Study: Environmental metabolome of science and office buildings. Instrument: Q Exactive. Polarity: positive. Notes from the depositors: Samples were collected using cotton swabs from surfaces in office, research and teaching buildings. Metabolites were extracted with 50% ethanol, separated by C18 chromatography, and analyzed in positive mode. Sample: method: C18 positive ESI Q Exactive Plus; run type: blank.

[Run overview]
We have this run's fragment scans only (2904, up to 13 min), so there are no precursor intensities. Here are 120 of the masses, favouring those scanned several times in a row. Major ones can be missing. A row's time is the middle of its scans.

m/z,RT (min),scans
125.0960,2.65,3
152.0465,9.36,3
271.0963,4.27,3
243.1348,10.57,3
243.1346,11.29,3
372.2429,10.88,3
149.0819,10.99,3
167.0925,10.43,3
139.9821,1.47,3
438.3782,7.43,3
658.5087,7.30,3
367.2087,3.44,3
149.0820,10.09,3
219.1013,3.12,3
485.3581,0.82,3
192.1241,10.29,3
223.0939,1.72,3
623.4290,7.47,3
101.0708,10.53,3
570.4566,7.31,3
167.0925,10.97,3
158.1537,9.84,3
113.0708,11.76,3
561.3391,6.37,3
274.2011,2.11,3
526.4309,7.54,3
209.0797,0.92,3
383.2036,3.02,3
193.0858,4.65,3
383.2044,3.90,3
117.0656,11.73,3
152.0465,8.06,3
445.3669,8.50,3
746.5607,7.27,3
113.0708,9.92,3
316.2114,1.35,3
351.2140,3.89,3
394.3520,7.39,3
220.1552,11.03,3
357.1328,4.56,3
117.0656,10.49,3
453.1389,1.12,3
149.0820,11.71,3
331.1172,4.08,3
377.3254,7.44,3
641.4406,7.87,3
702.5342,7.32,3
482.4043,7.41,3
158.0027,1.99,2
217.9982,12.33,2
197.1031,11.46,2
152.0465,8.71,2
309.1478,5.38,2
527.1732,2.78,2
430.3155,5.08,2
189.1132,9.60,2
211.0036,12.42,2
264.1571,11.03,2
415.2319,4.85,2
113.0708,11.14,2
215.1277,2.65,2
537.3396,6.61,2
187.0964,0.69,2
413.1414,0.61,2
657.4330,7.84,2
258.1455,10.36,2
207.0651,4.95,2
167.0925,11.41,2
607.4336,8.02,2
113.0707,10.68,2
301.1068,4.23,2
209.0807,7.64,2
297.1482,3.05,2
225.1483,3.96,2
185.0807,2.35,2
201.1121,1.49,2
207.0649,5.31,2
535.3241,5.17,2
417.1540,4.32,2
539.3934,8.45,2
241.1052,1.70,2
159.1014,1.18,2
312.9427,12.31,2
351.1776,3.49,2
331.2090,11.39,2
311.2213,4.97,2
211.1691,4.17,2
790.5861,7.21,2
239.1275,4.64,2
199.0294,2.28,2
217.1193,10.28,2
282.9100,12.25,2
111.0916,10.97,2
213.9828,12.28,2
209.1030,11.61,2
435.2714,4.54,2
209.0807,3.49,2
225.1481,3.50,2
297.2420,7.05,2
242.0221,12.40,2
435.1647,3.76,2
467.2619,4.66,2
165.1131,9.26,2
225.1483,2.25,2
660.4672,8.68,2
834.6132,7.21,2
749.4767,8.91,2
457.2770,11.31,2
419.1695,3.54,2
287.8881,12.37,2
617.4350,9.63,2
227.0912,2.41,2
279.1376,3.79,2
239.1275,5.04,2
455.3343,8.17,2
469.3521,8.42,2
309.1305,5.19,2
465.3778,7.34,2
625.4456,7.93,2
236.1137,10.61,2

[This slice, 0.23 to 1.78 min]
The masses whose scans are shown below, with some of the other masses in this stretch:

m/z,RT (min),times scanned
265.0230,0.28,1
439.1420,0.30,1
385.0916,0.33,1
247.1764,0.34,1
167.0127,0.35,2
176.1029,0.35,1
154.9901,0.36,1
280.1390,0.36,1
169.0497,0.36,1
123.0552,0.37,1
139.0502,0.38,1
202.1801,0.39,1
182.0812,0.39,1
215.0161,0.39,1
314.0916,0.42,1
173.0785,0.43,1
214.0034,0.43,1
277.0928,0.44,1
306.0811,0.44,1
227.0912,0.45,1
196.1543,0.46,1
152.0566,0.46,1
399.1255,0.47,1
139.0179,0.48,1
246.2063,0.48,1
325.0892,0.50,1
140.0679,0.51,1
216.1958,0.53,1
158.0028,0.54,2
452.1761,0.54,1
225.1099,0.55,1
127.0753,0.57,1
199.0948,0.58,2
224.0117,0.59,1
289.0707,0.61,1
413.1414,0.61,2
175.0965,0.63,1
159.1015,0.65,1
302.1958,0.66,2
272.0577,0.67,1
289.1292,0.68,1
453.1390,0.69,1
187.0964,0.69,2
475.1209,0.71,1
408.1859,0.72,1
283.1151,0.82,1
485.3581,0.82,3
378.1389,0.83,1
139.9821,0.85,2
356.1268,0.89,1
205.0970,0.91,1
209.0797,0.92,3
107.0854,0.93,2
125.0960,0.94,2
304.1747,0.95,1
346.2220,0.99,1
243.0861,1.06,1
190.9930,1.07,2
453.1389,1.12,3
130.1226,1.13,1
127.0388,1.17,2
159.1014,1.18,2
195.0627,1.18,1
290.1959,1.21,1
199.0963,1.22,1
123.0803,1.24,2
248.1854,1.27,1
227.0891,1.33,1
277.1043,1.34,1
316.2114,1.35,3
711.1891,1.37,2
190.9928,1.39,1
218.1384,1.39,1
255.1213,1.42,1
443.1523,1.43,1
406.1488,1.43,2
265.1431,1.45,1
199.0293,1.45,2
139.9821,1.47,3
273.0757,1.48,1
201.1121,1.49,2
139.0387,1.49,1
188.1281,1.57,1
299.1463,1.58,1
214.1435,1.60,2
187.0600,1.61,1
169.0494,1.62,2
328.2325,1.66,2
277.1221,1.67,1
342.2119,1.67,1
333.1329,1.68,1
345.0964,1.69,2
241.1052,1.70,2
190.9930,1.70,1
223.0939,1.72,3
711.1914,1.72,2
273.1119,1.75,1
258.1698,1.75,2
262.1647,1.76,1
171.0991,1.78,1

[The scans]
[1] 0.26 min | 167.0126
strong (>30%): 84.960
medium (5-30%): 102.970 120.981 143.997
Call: Likely inorganic or metal-containing ion.

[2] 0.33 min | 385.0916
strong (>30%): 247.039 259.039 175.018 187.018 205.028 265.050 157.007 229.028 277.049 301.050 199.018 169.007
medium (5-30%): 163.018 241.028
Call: Neutral losses: C6H12O6 to 205.028. Tentative formulas, best first: C12H23N2O8P2+, score 0.17. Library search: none.

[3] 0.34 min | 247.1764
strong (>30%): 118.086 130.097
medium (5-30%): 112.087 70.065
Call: Best ion formula, uncertain: C10H23N4O3+. This ion alone may not settle the call.
Peak assignments: 130.097 C5H12N3O+; 118.086 C5H12NO2+; 112.087 C5H10N3+; 70.065 C4H8N+

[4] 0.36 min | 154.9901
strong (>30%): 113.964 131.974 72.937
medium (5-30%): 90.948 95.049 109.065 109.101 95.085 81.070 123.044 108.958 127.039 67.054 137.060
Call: Likely inorganic or metal-containing ion.

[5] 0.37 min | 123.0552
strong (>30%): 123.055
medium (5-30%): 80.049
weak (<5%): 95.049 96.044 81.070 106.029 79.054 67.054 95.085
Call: [M+H]+ of C6H6N2O, probably Nicotinamide, NC(=O)c1cccnc1. Likely class: Pyridines and derivatives.
Peak assignments: 123.055 C6H7N2O+ (precursor); 106.029 C6H4NO+; 96.044 C5H6NO+; 80.049 C5H6N+; 67.054 C5H7+
Possible structures for C6H6N2O [M+H]+ (probability): Nicotinamide, NC(=O)c1cccnc1, p=83%; none of these, p=17%

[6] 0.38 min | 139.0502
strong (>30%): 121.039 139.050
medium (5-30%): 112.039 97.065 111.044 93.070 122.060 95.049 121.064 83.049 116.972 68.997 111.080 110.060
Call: [M+H]+ of C6H6N2O2; best candidate, uncertain: Urocanic acid, O=C(O)C=Cc1cnc[nH]1.
Peak assignments: 139.050 C6H7N2O2+ (precursor); 121.039 C6H5N2O+; 112.039 C5H6NO2+; 83.049 C5H7O+; 68.997 C3HO2+
Possible structures for C6H6N2O2 [M+H]+ (probability): Urocanic acid, O=C(O)C=Cc1cnc[nH]1, p=61%; none of these, p=39%

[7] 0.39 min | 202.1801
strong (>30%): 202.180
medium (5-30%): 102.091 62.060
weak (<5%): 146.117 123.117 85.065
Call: [M+H]+ of C11H23NO2, probably 4-Hydroxy-1-(2-hydroxyethyl)-2,2,6,6-tetramethylpiperidine, CC1(C)CC(O)CC(C)(C)N1CCO. Likely class: Piperidines.
Peak assignments: 202.180 C11H24NO2+ (precursor); 146.117 C7H16NO2+; 123.117 C9H15+; 102.091 C5H12NO+; 85.065 C5H9O+; 62.060 C2H8NO+
Possible structures for C11H23NO2 [M+H]+ (probability): 4-Hydroxy-1-(2-hydroxyethyl)-2,2,6,6-tetramethylpiperidine, CC1(C)CC(O)CC(C)(C)N1CCO, p=78%; 1-(2-hydroxyethyl)-2,2,5,6-tetramethylpiperidin-4-ol, CC1C(O)CC(C)(C)N(CCO)C1C, p=4%; 1-(2-hydroxyethyl)-2,2,5,5-tetramethylpiperidin-4-ol, CC1(C)CN(CCO)C(C)(C)CC1O, p=4%; none of these, p=14%

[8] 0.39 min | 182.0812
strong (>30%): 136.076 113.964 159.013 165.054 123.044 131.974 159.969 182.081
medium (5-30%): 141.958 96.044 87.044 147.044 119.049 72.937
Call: [M+H]+ of C9H11NO3, probably Tyrosine, NC(Cc1ccc(O)cc1)C(=O)O.
Peak assignments: 182.081 C9H12NO3+ (precursor); 165.054 C9H9O3+; 147.044 C9H7O2+; 136.076 C8H10NO+ tyrosine immonium; 123.044 C7H7O2+; 119.049 C8H7O+; 96.044 C5H6NO+; 87.044 C4H7O2+
Possible structures for C9H11NO3 [M+H]+ (probability): Tyrosine, NC(Cc1ccc(O)cc1)C(=O)O, p=76%; none of these, p=24%

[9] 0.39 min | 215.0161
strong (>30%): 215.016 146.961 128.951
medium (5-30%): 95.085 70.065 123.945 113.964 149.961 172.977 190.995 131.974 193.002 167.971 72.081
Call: Likely inorganic or metal-containing ion.

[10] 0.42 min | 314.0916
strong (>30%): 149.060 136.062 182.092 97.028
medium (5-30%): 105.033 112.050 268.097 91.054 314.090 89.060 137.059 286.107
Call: [M+H]+ of C11H15N5O4S; best candidate, uncertain: 5'-Deoxy-5'-(methylsulfinyl)adenosine, C[S+]([O-])CC1OC(n2cnc3c(N)ncnc32)C(O)C1O. Likely class: 5'-deoxyribonucleosides. This scan alone may not settle the call.
Peak assignments: 314.090 C11H16N5O4S+ (precursor); 182.092 C8H12N3O2+; 136.062 C5H6N5+; 112.050 C4H6N3O+; 105.033 C7H5O+; 97.028 C5H5O2+; 91.054 C7H7+; 89.060 C4H9O2+
Possible structures for C11H15N5O4S [M+H]+ (probability): 5'-Deoxy-5'-(methylsulfinyl)adenosine, C[S+]([O-])CC1OC(n2cnc3c(N)ncnc32)C(O)C1O, p=62%; none of these, p=38%

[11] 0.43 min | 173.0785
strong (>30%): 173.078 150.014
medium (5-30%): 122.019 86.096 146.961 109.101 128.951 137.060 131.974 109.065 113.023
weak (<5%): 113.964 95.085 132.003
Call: Low-mass fragments fit 113.023 C5H5O3+. Formula: undetermined. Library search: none.

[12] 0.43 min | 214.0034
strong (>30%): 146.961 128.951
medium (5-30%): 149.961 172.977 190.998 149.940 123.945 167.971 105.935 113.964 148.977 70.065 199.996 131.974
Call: Likely inorganic or metal-containing ion.

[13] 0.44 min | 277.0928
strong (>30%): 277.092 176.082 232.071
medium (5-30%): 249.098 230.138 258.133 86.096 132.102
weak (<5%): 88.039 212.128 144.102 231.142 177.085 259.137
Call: Ion formula C12H13N4O4+; adduct and structure open.
Peak assignments: 277.092 C12H13N4O4+ (precursor); 249.098 C11H13N4O3+; 232.071 C11H10N3O3+; 176.082 C9H10N3O+; 88.039 C3H6NO2+

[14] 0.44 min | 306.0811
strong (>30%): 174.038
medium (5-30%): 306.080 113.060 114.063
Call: Likely Guanosine, Nc1nc2c(ncn2C2OC(CO)C(O)C2O)c(=O)[nH]1 or a close isomer (C10H13N5O5, [M+Na]+). Likely class: Purine nucleosides.
Peak assignments: 306.080 C10H13N5NaO5+ (precursor); 174.038 C5H5N5NaO+; 113.060 C6H9O2+
Possible structures for C10H13N5O5 [M+Na]+ (probability): Guanosine, Nc1nc2c(ncn2C2OC(CO)C(O)C2O)c(=O)[nH]1, p=38%; none of these, p=62%

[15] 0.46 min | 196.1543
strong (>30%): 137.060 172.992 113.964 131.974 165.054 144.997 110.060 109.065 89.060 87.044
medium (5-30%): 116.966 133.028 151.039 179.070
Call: Ion C8H22NO4+, likely [M+NH4]+ of C8H18O4; structure open. Some main peaks are unassigned, so the spectrum may be mixed.

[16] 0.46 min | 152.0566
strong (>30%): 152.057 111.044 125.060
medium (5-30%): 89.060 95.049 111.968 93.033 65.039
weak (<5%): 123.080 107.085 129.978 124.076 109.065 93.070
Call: Best ion formula, uncertain: C5H6N5O+.

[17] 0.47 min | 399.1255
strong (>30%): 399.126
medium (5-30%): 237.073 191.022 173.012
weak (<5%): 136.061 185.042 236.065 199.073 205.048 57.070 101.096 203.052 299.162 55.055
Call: Ion C16H24NaO10+, likely [M+Na]+ of C16H24O10; structure open.
Peak assignments: 399.126 C16H24NaO10+ (precursor); 237.073 C10H14NaO5+; 236.065 C10H13NaO5+•; 205.048 C9H10NaO4+; 203.052 C6H12NaO6+; 199.073 C11H12NaO2+; 185.042 C6H10NaO5+; 101.096 C6H13O+; 57.070 C4H9+; 55.055 C4H7+
Possible structures for C16H24O10 [M+Na]+ (probability): loganic acid, CC1C(O)CC2C(C(=O)O)=COC(OC3OC(CO)C(O)C(O)C3O)C21, p=24%; COc1cc(C(CO)C(O)OC2OC(CO)C(O)C(O)C2O)ccc1O, p=3%; none of these, p=73%

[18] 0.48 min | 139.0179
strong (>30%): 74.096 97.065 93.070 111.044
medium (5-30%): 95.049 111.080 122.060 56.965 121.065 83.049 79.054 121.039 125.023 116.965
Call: Formula: undetermined. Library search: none.

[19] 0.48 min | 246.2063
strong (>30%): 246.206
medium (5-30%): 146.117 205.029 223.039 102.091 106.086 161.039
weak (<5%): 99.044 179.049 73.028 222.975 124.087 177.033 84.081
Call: Ion C13H28NO3+, likely [M+H]+ of C13H27NO3; structure open.
Peak assignments: 246.206 C13H28NO3+ (precursor); 146.117 C7H16NO2+; 106.086 C4H12NO2+; 102.091 C5H12NO+; 99.044 C5H7O2+; 84.081 C5H10N+; 73.028 C3H5O2+
Possible structures for C13H27NO3 [M+H]+ (probability): CC(O)C1C(O)CC(C)(C)N(CCO)C1(C)C, p=6%; CC1(C)CC(OCCO)CC(C)(C)N1CCO, p=4%; none of these, p=90%

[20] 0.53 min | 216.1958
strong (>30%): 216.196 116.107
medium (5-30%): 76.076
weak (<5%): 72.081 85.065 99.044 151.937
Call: Level 3: related to the [M+H]+ ion of 4-Hydroxy-1-(2-hydroxyethyl)-2,2,6,6-tetramethylpiperidine, CC1(C)CC(O)CC(C)(C)N1CCO, with +CH2 (+14.0157 Da). So [M+H]+ of C12H25NO2. The link is tentative.
Peak assignments: 216.196 C12H26NO2+ (precursor); 116.107 C6H14NO+; 85.065 C5H9O+; 76.076 C3H10NO+; 72.081 C4H10N+

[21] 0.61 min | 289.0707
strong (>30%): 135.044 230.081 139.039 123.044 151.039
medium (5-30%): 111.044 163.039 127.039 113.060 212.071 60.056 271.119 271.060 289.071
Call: Ion C15H13O6+, likely [M+H]+ of C15H12O6; structure open.
Peak assignments: 289.071 C15H13O6+ (precursor); 271.060 C15H11O5+; 163.039 C9H7O3+; 151.039 C8H7O3+; 139.039 C7H7O3+; 135.044 C8H7O2+; 127.039 C6H7O3+; 123.044 C7H7O2+; 111.044 C6H7O2+
Possible structures for C15H12O6 [M+H]+ (probability): 2-(2,6-dihydroxyphenyl)-5,7-dihydroxy-4H-chromen-3-one, O=C1Cc2c(O)cc(O)cc2OC1c1c(O)cccc1O, p=7%; Oc1ccc2c(c1)OC1c3c(O)cc(O)cc3OC2C1O, p=6%; O=C1C=CC(C2Oc3cc(O)cc(O)c3CC2O)=CC1=O, p=4%; none of these, p=83%

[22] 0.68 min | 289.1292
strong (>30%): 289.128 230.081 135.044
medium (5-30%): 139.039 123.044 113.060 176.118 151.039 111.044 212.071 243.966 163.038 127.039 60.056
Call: Ion C14H17N4O3+, likely [M+H]+ of C14H16N4O3; structure open.
Peak assignments: 289.128 C14H17N4O3+ (precursor); 230.081 C13H12NO3+; 212.071 C13H10NO2+; 176.118 C10H14N3+; 163.038 C9H7O3+; 151.039 C8H7O3+; 139.039 C7H7O3+; 135.044 C8H7O2+; 127.039 C6H7O3+; 123.044 C7H7O2+; 113.060 C6H9O2+; 111.044 C6H7O2+

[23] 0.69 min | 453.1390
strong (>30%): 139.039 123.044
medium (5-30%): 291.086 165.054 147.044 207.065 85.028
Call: Tentatively Catechin 7-O-glucopyranoside, OCC1OC(Oc2cc(O)c3c(c2)OC(c2ccc(O)c(O)c2)C(O)C3)C(O)C(O)C1O or a related isomer (C21H24O11, [M+H]+). Likely class: Flavonoids.
Peak assignments: 291.086 C15H15O6+; 207.065 C11H11O4+; 165.054 C9H9O3+; 147.044 C9H7O2+; 139.039 C7H7O3+; 123.044 C7H7O2+; 85.028 C4H5O2+

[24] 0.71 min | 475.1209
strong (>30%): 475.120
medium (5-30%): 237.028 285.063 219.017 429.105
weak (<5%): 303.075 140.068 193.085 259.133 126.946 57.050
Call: Elutes with scan 23, and together they fit one molecule, C21H24O11, as [M+H]+ there and [M+Na]+ here. That would make the ion C21H24NaO11+.

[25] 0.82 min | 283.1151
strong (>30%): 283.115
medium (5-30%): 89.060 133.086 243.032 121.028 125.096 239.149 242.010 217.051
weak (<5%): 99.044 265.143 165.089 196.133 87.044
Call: Best ion formula, uncertain: C12H20NaO6+.
Peak assignments: 283.115 C12H20NaO6+ (precursor); 165.089 C8H14NaO2+; 133.086 C6H13O3+; 121.028 C7H5O2+; 99.044 C5H7O2+; 89.060 C4H9O2+; 87.044 C4H7O2+

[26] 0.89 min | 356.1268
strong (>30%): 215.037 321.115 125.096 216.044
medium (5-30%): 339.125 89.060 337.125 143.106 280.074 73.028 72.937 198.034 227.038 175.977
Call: Reads as iron adduct ion (FeC16H28O5+).

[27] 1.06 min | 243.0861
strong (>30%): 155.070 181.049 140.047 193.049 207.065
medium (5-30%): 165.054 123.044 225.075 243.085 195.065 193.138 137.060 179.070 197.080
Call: Ion C11H15O6+, likely [M+H]+ of C11H14O6; structure open. Likely class: Organooxygen compounds.
Peak assignments: 243.085 C11H15O6+ (precursor); 225.075 C11H13O5+; 207.065 C11H11O4+; 197.080 C10H13O4+; 195.065 C10H11O4+; 193.049 C10H9O4+; 181.049 C9H9O4+; 179.070 C10H11O3+; 165.054 C9H9O3+; 155.070 C8H11O3+; 140.047 C7H8O3+•; 137.060 C8H9O2+; 123.044 C7H7O2+
Possible structures for C11H14O6 [M+H]+ (probability): 2,3-dihydroxy-1-(4-hydroxy-3,5-dimethoxyphenyl)propan-1-one, COc1cc(C(=O)C(O)CO)cc(OC)c1O, p=48%; methyl 2-hydroxy-2-(4-hydroxy-3,5-dimethoxyphenyl)acetate, COC(=O)C(O)c1cc(OC)c(O)c(OC)c1, p=4%; none of these, p=48%

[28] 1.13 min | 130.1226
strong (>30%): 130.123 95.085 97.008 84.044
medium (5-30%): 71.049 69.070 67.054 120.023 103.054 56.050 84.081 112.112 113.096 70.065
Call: Ion formula C7H16NO+; adduct and structure open.
Peak assignments: 130.123 C7H16NO+ (precursor); 113.096 C7H13O+; 112.112 C7H14N+; 95.085 C7H11+; 84.081 C5H10N+; 71.049 C4H7O+; 70.065 C4H8N+; 69.070 C5H9+; 67.054 C5H7+; 56.050 C3H6N+

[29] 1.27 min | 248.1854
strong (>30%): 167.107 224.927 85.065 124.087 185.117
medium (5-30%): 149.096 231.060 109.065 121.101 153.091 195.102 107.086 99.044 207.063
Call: Ion C12H26NO4+, likely [M+NH4]+ of C12H22O4; structure open.
Peak assignments: 185.117 C10H17O3+; 167.107 C10H15O2+; 153.091 C9H13O2+; 149.096 C10H13O+; 121.101 C9H13+; 109.065 C7H9O+; 107.086 C8H11+; 99.044 C5H7O2+; 85.065 C5H9O+

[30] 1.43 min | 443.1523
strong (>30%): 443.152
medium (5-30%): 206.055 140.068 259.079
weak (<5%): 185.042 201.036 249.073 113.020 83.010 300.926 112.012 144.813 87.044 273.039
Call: Ion C18H28NaO11+, likely [M+Na]+ of C18H28O11; structure open. This scan alone may not settle the call.
Peak assignments: 443.152 C18H28NaO11+ (precursor); 259.079 C9H16NaO7+; 249.073 C11H14NaO5+; 206.055 C9H11NaO4+•; 201.036 C6H10NaO6+; 185.042 C6H10NaO5+; 113.020 C3H6NaO3+; 87.044 C4H7O2+; 83.010 C2H4NaO2+

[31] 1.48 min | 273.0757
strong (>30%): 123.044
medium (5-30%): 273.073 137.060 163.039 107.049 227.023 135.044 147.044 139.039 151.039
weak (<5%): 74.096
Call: Ion C15H13O5+, likely [M+H]+ of C15H12O5; structure open.
Peak assignments: 273.073 C15H13O5+ (precursor); 163.039 C9H7O3+; 151.039 C8H7O3+; 147.044 C9H7O2+; 139.039 C7H7O3+; 137.060 C8H9O2+; 135.044 C8H7O2+; 123.044 C7H7O2+; 107.049 C7H7O+
Possible structures (probability): 3,4,9-Trihydroxypterocarpan, Oc1ccc2c(c1)OC1c3ccc(O)c(O)c3OCC21 as [M+H]+, p=8%; Robinetinidol, Oc1ccc2c(c1)OC(c1cc(O)c(O)c(O)c1)C(O)C2 as [M+H-H2O]+, p=3%; none of these, p=89%

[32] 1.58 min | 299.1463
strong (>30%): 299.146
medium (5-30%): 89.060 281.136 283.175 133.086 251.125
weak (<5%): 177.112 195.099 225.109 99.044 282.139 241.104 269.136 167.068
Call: Ion C13H24NaO6+, likely [M+Na]+ of C13H24O6; structure open.
Peak assignments: 299.146 C13H24NaO6+ (precursor); 281.136 C13H22NaO5+; 269.136 C12H22NaO5+; 251.125 C12H20NaO4+; 241.104 C10H18NaO5+; 225.109 C10H18NaO4+; 195.099 C9H16NaO3+; 177.112 C8H17O4+; 167.068 C7H12NaO3+; 133.086 C6H13O3+; 99.044 C5H7O2+; 89.060 C4H9O2+

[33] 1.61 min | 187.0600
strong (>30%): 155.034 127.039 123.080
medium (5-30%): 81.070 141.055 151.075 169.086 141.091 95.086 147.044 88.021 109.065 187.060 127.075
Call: Ion C8H11O5+, likely [M+H]+ of C8H10O5; structure open.
Peak assignments: 187.060 C8H11O5+ (precursor); 155.034 C7H7O4+; 141.055 C7H9O3+; 127.039 C6H7O3+; 109.065 C7H9O+; 81.070 C6H9+
Possible structures for C8H10O5 [M+H]+ (probability): methyl 2-(3-methoxy-5-oxo-2H-furan-2-yl)acetate, COC(=O)CC1OC(=O)C=C1OC, p=18%; none of these, p=82%

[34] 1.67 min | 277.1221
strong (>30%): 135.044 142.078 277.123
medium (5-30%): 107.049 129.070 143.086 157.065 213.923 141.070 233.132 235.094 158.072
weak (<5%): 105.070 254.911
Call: Ion formula C19H17O2+; adduct and structure open.
Peak assignments: 277.123 C19H17O2+ (precursor); 233.132 C18H17+; 157.065 C11H9O+; 143.086 C11H11+; 142.078 C11H10+•; 141.070 C11H9+; 135.044 C8H7O2+; 129.070 C10H9+; 107.049 C7H7O+; 105.070 C8H9+

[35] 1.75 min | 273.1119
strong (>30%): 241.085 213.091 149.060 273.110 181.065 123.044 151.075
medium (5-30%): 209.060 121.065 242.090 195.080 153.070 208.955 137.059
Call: Level 3: related to the [M+H]+ ion of Rhapontigenin, COc1ccc(C=Cc2cc(O)cc(O)c2)cc1O, with +CH2 (+14.0157 Da). That gives C16H16O4 ([M+H]+). The link is tentative.
Peak assignments: 273.110 C16H17O4+ (precursor); 241.085 C15H13O3+; 213.091 C14H13O2+; 209.060 C14H9O2+; 195.080 C14H11O+; 181.065 C13H9O+; 153.070 C12H9+; 151.075 C9H11O2+; 149.060 C9H9O2+; 137.059 C8H9O2+; 123.044 C7H7O2+; 121.065 C8H9O+

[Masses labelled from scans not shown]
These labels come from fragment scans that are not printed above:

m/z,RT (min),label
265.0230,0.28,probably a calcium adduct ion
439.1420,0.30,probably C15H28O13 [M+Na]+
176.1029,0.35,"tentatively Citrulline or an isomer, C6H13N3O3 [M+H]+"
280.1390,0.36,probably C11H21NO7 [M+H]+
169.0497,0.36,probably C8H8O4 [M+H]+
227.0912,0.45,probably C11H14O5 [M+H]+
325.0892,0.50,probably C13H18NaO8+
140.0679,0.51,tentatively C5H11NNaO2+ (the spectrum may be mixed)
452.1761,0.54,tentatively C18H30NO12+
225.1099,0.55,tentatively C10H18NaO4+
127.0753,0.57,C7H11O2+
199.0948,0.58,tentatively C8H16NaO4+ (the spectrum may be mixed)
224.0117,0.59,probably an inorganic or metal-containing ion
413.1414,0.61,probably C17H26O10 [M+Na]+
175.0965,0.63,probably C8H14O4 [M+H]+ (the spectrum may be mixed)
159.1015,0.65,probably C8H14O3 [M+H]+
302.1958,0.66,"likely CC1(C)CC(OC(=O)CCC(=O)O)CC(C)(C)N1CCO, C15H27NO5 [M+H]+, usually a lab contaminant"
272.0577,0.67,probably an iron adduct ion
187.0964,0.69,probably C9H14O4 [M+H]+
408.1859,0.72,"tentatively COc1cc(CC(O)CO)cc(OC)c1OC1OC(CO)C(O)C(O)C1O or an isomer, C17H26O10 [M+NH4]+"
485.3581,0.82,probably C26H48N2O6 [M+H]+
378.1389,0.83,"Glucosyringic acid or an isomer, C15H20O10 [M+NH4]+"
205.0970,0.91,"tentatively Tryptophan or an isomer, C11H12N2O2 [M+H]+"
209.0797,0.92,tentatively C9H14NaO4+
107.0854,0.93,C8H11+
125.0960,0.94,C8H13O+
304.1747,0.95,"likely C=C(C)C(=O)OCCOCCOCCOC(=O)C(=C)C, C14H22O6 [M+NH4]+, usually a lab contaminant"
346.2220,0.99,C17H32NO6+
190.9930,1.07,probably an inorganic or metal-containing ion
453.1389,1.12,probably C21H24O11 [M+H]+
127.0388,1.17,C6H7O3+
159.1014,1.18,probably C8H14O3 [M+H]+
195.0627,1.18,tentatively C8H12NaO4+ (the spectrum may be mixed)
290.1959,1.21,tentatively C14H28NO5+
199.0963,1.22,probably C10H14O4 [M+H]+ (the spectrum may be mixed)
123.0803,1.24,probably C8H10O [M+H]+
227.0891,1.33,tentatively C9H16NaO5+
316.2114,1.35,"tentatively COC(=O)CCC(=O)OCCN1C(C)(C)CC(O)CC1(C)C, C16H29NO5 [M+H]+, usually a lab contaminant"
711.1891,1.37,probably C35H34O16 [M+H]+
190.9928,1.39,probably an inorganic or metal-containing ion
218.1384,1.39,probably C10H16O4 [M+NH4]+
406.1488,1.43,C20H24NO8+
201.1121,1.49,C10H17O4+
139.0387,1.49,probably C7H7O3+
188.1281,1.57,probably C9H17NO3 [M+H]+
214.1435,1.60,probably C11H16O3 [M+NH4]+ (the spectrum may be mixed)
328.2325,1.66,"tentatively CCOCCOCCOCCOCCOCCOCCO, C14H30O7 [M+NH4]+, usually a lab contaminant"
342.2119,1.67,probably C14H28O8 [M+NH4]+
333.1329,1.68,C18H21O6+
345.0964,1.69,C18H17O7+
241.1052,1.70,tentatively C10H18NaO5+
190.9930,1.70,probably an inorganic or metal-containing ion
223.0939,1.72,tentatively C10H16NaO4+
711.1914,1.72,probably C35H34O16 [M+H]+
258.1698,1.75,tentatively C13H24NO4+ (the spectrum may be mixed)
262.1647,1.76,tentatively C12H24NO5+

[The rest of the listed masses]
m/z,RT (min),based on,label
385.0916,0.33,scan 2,unknown
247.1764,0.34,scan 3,tentatively C10H23N4O3+
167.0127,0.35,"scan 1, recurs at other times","probably an inorganic or metal-containing ion (perhaps background, or a peak's tail)"
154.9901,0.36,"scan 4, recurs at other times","probably an inorganic or metal-containing ion (perhaps background, or a peak's tail)"
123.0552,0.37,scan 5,"likely Nicotinamide, C6H6N2O [M+H]+"
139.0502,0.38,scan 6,"tentatively Urocanic acid, C6H6N2O2 [M+H]+"
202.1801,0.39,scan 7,"likely 4-Hydroxy-1-(2-hydroxyethyl)-2,2,6,6-tetramethylpiperidine, C11H23NO2 [M+H]+, usually a lab contaminant"
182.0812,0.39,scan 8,"likely Tyrosine, C9H11NO3 [M+H]+"
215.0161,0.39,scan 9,probably an inorganic or metal-containing ion
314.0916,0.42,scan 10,"tentatively 5'-Deoxy-5'-(methylsulfinyl)adenosine, C11H15N5O4S [M+H]+"
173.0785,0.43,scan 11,unknown
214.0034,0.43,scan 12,probably an inorganic or metal-containing ion
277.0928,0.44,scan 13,C12H13N4O4+
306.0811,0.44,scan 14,"likely Guanosine or an isomer, C10H13N5O5 [M+Na]+"
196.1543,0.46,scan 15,probably C8H18O4 [M+NH4]+ (the spectrum may be mixed)
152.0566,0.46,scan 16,tentatively C5H6N5O+
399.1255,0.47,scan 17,probably C16H24O10 [M+Na]+
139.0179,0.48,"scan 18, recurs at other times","unknown (perhaps background, or a peak's tail)"
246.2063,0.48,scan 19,probably C13H27NO3 [M+H]+
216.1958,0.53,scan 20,probably C12H25NO2 [M+H]+
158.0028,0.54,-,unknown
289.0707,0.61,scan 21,probably C15H12O6 [M+H]+
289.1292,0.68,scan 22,probably C14H16N4O3 [M+H]+
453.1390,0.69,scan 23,"tentatively Catechin 7-O-glucopyranoside or an isomer, C21H24O11 [M+H]+"
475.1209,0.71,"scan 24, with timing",probably [M+Na]+ of the molecule that gives 453.1390 (tentatively Catechin 7-O-glucopyranoside or an isomer)
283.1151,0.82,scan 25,tentatively C12H20NaO6+
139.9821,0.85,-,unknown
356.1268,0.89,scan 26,probably an iron adduct ion
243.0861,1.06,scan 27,probably C11H14O6 [M+H]+
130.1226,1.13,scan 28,C7H16NO+
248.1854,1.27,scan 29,probably C12H22O4 [M+NH4]+
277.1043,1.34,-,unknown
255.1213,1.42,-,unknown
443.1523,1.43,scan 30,probably C18H28O11 [M+Na]+
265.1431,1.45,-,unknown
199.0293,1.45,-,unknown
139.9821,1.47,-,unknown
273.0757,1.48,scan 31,probably C15H12O5 [M+H]+
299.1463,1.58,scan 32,probably C13H24O6 [M+Na]+
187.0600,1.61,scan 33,probably C8H10O5 [M+H]+
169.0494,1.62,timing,probably [M+H-H2O]+ of the molecule that gives 187.0600 (C8H10O5)
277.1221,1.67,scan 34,C19H17O2+
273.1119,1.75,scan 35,probably C16H16O4 [M+H]+
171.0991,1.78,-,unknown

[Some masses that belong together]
- At 0.69 min, 2 masses probably come from one molecule, tentatively Catechin 7-O-glucopyranoside or an isomer (C21H24O11): 453.1390 [M+H]+ and 475.1209 [M+Na]+.
- At 1.61 min, 2 masses probably come from one molecule, C8H10O5: 187.0600 [M+H]+ and 169.0494 [M+H-H2O]+.